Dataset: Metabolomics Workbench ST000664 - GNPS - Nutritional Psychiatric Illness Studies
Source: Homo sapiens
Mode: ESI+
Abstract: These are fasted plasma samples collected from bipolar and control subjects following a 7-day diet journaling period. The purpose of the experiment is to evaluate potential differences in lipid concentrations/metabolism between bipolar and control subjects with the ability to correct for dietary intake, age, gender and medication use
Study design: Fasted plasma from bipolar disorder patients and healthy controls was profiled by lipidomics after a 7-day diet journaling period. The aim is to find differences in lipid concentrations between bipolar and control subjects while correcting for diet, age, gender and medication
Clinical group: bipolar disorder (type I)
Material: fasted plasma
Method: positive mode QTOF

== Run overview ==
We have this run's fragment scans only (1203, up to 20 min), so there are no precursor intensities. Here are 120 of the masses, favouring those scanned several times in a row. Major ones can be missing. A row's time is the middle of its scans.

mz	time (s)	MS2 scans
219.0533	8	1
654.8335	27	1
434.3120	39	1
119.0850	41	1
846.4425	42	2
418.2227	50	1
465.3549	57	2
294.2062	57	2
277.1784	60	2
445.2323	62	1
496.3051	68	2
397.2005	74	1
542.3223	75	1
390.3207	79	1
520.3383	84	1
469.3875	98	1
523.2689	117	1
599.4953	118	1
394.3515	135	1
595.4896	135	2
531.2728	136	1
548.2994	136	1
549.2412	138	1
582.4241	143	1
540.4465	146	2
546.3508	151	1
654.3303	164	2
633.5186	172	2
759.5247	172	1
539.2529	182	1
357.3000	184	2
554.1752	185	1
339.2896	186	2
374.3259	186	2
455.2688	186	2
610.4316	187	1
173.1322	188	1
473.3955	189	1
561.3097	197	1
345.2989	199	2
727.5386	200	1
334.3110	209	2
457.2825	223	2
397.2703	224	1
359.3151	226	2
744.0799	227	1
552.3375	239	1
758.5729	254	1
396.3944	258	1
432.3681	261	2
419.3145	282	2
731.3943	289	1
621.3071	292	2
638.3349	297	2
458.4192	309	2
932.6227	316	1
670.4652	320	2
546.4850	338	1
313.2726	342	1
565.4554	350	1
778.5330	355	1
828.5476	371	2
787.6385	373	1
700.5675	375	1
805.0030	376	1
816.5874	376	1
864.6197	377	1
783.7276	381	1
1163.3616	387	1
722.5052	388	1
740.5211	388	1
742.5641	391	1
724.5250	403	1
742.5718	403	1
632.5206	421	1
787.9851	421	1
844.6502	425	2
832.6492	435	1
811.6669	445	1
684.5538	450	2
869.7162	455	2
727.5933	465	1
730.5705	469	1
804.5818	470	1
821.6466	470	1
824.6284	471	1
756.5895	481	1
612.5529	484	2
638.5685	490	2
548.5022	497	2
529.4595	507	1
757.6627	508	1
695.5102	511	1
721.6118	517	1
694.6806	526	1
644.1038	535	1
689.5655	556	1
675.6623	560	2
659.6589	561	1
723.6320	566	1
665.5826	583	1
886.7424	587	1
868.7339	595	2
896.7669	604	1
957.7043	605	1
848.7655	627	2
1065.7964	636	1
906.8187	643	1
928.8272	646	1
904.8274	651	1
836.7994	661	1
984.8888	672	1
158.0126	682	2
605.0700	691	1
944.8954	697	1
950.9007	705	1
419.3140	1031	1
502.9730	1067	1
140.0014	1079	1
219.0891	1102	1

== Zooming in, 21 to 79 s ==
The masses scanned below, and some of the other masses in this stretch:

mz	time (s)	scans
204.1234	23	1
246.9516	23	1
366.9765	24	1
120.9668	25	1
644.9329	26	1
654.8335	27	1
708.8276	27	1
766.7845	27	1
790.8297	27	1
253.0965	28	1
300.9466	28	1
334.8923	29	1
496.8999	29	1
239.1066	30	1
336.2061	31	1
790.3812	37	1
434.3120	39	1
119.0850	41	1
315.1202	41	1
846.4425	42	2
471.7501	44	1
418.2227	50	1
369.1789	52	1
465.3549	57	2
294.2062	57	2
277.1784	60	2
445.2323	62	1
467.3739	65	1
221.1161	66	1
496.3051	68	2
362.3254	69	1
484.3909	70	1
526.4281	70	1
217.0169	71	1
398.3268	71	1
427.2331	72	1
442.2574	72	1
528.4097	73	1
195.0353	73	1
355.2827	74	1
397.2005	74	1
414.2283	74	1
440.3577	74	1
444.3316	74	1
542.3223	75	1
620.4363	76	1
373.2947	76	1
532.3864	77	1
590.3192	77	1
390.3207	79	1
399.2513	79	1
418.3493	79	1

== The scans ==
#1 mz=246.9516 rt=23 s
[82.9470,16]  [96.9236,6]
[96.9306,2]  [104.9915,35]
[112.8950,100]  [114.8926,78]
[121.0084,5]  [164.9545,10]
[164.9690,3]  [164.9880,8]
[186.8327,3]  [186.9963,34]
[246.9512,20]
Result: Likely inorganic or metal-containing ion. (p = 0.80)

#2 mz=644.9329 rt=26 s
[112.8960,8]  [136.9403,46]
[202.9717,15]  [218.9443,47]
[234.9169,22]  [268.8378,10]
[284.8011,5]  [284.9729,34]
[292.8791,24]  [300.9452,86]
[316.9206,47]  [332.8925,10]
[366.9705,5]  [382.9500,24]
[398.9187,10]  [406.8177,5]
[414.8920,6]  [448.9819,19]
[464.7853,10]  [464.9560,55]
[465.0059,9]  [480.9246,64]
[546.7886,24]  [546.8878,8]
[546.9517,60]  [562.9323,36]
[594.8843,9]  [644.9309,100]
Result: Likely inorganic or metal-containing ion. (p = 0.80)

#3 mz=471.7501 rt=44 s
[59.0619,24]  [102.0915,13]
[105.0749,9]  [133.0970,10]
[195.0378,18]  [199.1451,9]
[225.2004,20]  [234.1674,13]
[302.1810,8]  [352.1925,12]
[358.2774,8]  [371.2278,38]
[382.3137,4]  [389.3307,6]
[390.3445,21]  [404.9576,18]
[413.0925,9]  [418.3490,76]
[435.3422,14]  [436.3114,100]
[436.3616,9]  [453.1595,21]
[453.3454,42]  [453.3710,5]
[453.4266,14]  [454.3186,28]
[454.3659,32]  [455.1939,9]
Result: Low-mass fragments fit 133.0970 C5H13N2O2+, 59.0619 C2H7N2+. No confident formula. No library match.

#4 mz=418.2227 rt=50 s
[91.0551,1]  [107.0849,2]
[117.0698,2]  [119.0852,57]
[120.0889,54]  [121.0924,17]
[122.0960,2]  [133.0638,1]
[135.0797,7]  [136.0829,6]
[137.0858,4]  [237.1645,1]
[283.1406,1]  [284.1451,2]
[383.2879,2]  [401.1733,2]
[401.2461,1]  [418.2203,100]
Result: Ion formula probably C23H32NO6+. The call may need more than this one scan.

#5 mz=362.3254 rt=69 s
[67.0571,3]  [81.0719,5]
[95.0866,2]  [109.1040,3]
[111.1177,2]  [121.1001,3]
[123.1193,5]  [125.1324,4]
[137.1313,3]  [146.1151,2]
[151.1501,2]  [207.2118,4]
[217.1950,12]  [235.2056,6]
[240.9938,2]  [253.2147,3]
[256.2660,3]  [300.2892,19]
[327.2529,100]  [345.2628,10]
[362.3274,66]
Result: Ion formula probably C20H44NO4+. Some main peaks are unassigned, so the spectrum may be mixed.

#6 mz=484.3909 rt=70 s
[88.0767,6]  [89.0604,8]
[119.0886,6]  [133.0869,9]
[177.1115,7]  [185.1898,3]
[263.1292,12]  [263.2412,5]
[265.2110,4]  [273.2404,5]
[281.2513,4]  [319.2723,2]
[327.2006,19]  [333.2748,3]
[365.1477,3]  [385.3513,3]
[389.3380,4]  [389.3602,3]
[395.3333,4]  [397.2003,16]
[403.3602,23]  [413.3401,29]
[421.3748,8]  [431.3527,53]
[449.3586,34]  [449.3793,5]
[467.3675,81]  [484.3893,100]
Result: Losses from the precursor: NH3 to 467.3675, H2O + NH3 to 449.3586. Low-mass fragments fit 89.0604 C4H9O2+, 88.0767 C4H10NO+. Ranked ion formulas (unconfirmed): C27H54N3O2S+ 0.12. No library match.

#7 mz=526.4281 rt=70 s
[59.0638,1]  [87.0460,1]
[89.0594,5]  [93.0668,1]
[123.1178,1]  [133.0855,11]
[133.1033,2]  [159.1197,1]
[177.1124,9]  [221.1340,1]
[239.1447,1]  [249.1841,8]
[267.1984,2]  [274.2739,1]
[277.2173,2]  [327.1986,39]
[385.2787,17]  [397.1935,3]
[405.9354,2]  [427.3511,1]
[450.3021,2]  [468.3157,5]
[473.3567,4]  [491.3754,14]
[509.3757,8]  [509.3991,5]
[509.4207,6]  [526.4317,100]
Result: Composition C27H60NO8+; not identified further. This scan alone may not settle the call.

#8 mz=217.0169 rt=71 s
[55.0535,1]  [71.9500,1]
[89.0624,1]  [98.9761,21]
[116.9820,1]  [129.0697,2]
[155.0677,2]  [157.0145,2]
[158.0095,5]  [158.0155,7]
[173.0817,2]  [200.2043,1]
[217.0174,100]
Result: Probably not a sample metabolite as such: iron adduct ion, FeC10H11NO+. (p = 0.55)

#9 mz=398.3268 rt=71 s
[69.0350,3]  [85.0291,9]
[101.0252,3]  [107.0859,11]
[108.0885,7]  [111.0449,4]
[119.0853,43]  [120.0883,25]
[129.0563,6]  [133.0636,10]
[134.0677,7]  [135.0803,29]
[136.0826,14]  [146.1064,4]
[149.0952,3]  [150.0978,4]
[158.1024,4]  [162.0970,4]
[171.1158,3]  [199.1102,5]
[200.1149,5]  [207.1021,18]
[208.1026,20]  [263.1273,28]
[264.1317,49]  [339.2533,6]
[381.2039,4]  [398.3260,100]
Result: Ion formula probably C23H44NO4+.

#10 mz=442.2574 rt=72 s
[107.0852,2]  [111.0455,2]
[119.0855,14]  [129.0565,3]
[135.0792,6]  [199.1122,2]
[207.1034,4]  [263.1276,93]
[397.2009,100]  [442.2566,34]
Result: Losses from the precursor: C2H7N to 397.2009. Ranked ion formulas (unconfirmed): C26H36NO5+ 0.68. Assuming C26H36NO5+: fragments: 397.2009 C24H29O5+, 263.1276 C15H19O4+, 119.0855 C9H11+. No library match.

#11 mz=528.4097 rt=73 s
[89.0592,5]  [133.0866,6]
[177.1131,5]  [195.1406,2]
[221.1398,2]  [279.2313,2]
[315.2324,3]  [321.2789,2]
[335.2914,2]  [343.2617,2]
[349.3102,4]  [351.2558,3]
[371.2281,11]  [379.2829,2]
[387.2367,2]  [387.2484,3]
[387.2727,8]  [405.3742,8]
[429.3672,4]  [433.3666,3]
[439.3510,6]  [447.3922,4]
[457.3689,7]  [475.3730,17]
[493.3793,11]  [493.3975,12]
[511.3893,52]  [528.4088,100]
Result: Ion formula probably C26H58NO9+. This scan alone may not settle the call. (p = 0.81).
Assigned peaks:
  89.0592 C4H9O2+
  133.0866 C6H13O3+
  177.1131 C8H17O4+
  349.3102 C23H41O2+
  371.2281 C16H35O9+
  511.3893 C26H55O9+ (loss of NH3)
  528.4088 C26H58NO9+ (precursor)

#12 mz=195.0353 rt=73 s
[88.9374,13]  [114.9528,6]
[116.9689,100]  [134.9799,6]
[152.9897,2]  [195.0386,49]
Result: Likely inorganic or metal-containing ion. (p = 0.80)

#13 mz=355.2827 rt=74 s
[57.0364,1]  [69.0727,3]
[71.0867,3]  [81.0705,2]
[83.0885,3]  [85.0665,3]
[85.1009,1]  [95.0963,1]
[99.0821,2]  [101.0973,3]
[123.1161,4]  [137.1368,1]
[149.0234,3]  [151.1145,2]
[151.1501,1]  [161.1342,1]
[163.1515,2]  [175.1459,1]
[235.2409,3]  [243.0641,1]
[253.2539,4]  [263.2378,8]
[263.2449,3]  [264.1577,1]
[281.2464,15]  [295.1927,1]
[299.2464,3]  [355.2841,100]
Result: Ion formula probably C21H39O4+. (p = 0.83).
Assigned peaks:
  71.0867 C5H11+
  81.0705 C6H9+
  85.1009 C6H13+
  99.0821 C6H11O+
  101.0973 C6H13O+
  123.1161 C9H15+
  161.1342 C12H17+
  235.2409 C17H31+
  253.2539 C17H33O+
  263.2378 C18H31O+ (loss of C3H8O3)
  281.2464 C18H33O2+ (loss of C3H6O2)
  355.2841 C21H39O4+ (precursor)

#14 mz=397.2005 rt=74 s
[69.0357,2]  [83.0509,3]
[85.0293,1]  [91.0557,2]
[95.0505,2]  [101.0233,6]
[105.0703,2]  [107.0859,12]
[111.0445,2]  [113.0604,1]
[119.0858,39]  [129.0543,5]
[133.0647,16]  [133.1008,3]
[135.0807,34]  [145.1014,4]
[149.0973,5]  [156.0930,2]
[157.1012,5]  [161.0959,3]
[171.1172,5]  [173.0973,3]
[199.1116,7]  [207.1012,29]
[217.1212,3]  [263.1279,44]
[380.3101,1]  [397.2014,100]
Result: Ion formula probably C24H29O5+. (p = 0.58).
Assigned peaks:
  95.0505 C6H7O+
  101.0233 C4H5O3+
  105.0703 C8H9+
  107.0859 C8H11+
  111.0445 C6H7O2+
  119.0858 C9H11+
  129.0543 C6H9O3+
  133.0647 C9H9O+
  133.1008 C10H13+
  135.0807 C9H11O+
  145.1014 C11H13+
  149.0973 C10H13O+
  157.1012 C12H13+
  161.0959 C11H13O+
  171.1172 C13H15+
  173.0973 C12H13O+
  199.1116 C14H15O+
  207.1012 C12H15O3+
  217.1212 C14H17O2+
  263.1279 C15H19O4+
  397.2014 C24H29O5+ (precursor)
Ranked candidates for C24H30O6 [M+H-H2O]+:
  Dimethyldibenzylidene sorbitol, Cc1ccc(C2OC3COC(c4ccc(C)c(C)c4)OC3C(C(O)CO)O2)cc1C 10%
  Cc1cc(C)cc(C2OC3COC(c4cc(C)cc(C)c4)OC3C(C(O)CO)O2)c1 3%
  none of these 87%

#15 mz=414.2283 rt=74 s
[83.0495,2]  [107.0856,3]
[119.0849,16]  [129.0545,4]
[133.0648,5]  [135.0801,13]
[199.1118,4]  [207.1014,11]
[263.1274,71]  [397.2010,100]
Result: Ion C24H32NO5+, likely [M+NH4]+ of C24H28O5; structure open. (p = 0.86).
Assigned peaks:
  119.0849 C9H11+
  133.0648 C9H9O+
  135.0801 C9H11O+
  199.1118 C14H15O+
  207.1014 C12H15O3+
  263.1274 C15H19O4+
  397.2010 C24H29O5+ (loss of NH3)

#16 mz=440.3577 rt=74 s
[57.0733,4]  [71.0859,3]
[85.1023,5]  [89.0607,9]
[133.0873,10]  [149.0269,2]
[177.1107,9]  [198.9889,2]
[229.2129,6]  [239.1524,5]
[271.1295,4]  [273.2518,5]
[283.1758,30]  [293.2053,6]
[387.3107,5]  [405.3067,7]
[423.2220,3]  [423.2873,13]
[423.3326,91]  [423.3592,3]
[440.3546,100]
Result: Losses from the precursor: NH3 to 423.3326. Low-mass fragments fit 89.0607 C4H9O2+. No confident formula. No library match.

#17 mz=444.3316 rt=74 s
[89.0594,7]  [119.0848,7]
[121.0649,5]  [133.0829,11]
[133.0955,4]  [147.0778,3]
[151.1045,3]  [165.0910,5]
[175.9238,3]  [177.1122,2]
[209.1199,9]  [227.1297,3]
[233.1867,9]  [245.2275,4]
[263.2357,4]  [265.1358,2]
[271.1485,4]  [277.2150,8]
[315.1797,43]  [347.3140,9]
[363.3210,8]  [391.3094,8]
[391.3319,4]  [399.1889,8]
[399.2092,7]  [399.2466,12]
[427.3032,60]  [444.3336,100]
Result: [M+NH4]+ of C24H42O6, probably CC(C)(C)CC(C)(C)c1ccc(OCCOCCOCCOCCOCCO)cc1. (p = 0.74). Class: Benzene and substituted derivatives.
Assigned peaks:
  119.0848 C9H11+
  121.0649 C8H9O+
  165.0910 C10H13O2+
  227.1297 C12H19O4+
  263.2357 C18H31O+
  315.1797 C16H27O6+ (*c1ccc(OCCOCCOCCOCCOCCO)cc1)
  347.3140 C20H43O4+ (loss of C4H3NO2)
  427.3032 C24H43O6+ (loss of NH3)
  444.3336 C24H46NO6+ (precursor)
Ranked candidates for C24H42O6 [M+NH4]+:
  CC(C)(C)CC(C)(C)c1ccc(OCCOCCOCCOCCOCCO)cc1 74%
  none of these 26%

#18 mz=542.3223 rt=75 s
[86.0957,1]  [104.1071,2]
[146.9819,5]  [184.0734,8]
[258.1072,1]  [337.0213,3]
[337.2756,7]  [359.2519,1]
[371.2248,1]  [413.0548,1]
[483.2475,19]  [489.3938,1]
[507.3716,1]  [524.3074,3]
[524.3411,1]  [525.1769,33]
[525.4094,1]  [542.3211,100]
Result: Ion formula probably C28H49NO7P+.

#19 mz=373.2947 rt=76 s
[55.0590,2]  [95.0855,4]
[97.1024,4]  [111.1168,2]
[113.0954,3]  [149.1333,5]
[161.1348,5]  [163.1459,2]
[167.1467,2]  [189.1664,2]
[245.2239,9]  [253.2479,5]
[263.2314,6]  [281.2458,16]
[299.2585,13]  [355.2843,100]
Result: A weak lead: MG 18:1;O, C21H40O5, [M+H]+. (p = 0.66).
Assigned peaks:
  149.1333 C11H17+
  281.2458 C18H33O2+ (loss of C3H8O3)
  299.2585 C18H35O3+ (loss of C3H6O2)
  355.2843 C21H39O4+ (loss of H2O)

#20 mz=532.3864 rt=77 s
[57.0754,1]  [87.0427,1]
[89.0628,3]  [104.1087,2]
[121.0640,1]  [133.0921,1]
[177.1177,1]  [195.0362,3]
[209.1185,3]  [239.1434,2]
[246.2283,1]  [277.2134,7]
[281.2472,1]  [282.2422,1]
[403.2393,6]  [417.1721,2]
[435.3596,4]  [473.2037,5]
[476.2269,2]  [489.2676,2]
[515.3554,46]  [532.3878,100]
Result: [M+NH4]+ of C28H50O8; best candidate, uncertain: CC(C)(C)CC(C)(C)c1ccc(OCCOCCOCCOCCOCCOCCOCCO)cc1. This scan alone may not settle the call. (p = 0.57).
Assigned peaks:
  209.1185 C12H17O3+
  515.3554 C28H51O8+ (loss of NH3)
  532.3878 C28H54NO8+ (precursor)
Ranked candidates for C28H50O8 [M+NH4]+:
  CC(C)(C)CC(C)(C)c1ccc(OCCOCCOCCOCCOCCOCCOCCO)cc1 57%
  CCCCCC(C)(C)c1ccc(OCCOCCOCCOCCOCCOCCOCCO)cc1 4%
  none of these 39%

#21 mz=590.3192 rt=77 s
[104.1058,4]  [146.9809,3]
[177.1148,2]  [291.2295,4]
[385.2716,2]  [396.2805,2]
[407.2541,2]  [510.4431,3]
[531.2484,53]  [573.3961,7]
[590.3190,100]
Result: Likely the lipid LPC 22:6 (C30H50NO7P, [M+Na]+). (p = 0.74).
Assigned peaks:
  146.9809 C2H5NaO4P+
  291.2295 C17H32NaO2+
  531.2484 C27H41NaO7P+ (loss of C3H9N)
  590.3190 C30H50NNaO7P+ (precursor)

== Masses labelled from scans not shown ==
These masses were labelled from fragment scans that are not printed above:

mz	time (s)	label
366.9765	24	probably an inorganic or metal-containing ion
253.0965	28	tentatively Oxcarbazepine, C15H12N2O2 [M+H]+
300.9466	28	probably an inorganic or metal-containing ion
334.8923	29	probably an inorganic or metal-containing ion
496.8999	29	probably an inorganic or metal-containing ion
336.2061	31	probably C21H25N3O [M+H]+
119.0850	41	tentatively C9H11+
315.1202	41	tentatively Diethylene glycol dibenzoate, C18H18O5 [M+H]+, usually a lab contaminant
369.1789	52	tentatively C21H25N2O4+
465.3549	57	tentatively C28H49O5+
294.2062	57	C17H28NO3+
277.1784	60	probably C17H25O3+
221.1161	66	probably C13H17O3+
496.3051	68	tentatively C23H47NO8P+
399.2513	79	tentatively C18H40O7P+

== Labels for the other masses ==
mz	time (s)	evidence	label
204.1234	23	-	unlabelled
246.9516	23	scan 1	probably an inorganic or metal-containing ion
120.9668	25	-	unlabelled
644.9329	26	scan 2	probably an inorganic or metal-containing ion
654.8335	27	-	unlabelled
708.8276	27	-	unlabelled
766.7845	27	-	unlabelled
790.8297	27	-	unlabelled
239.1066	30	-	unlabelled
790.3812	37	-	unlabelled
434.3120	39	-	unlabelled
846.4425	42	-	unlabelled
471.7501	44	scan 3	unlabelled
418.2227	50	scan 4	tentatively C23H32NO6+
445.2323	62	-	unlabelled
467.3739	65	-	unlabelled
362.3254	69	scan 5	tentatively C20H44NO4+ (the spectrum may be mixed)
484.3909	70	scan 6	unlabelled
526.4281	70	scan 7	probably C27H60NO8+
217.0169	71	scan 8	probably an iron adduct ion
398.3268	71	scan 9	tentatively C23H44NO4+
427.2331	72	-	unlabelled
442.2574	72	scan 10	unlabelled
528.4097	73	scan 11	tentatively C26H58NO9+
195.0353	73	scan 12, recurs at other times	probably an inorganic or metal-containing ion (perhaps background, or a peak's tail)
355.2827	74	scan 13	tentatively C21H39O4+
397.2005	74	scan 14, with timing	probably [M+H]+ of the molecule that gives 414.2283 (C24H28O5)
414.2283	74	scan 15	probably C24H28O5 [M+NH4]+
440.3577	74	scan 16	unlabelled
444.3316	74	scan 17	likely CC(C)(C)CC(C)(C)c1ccc(OCCOCCOCCOCCOCCO)cc1, C24H42O6 [M+NH4]+, usually a lab contaminant
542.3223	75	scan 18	tentatively C28H49NO7P+
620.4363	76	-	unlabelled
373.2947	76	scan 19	tentatively MG 18:1;O, C21H40O5 [M+H]+
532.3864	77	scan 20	tentatively CC(C)(C)CC(C)(C)c1ccc(OCCOCCOCCOCCOCCOCCOCCO)cc1, C28H50O8 [M+NH4]+, usually a lab contaminant
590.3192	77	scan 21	likely LPC 22:6, C30H50NO7P [M+Na]+
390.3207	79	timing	probably [M+NH4]+ of the molecule that gives 373.2947 (tentatively MG 18:1;O)
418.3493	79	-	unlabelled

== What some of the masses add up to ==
- At 74 s, 2 masses probably come from one molecule, C24H28O5: 414.2283 [M+NH4]+ and 397.2005 [M+H]+.
- At 76 s, 2 masses probably come from one molecule, tentatively MG 18:1;O (C21H40O5): 373.2947 [M+H]+ and 390.3207 [M+NH4]+.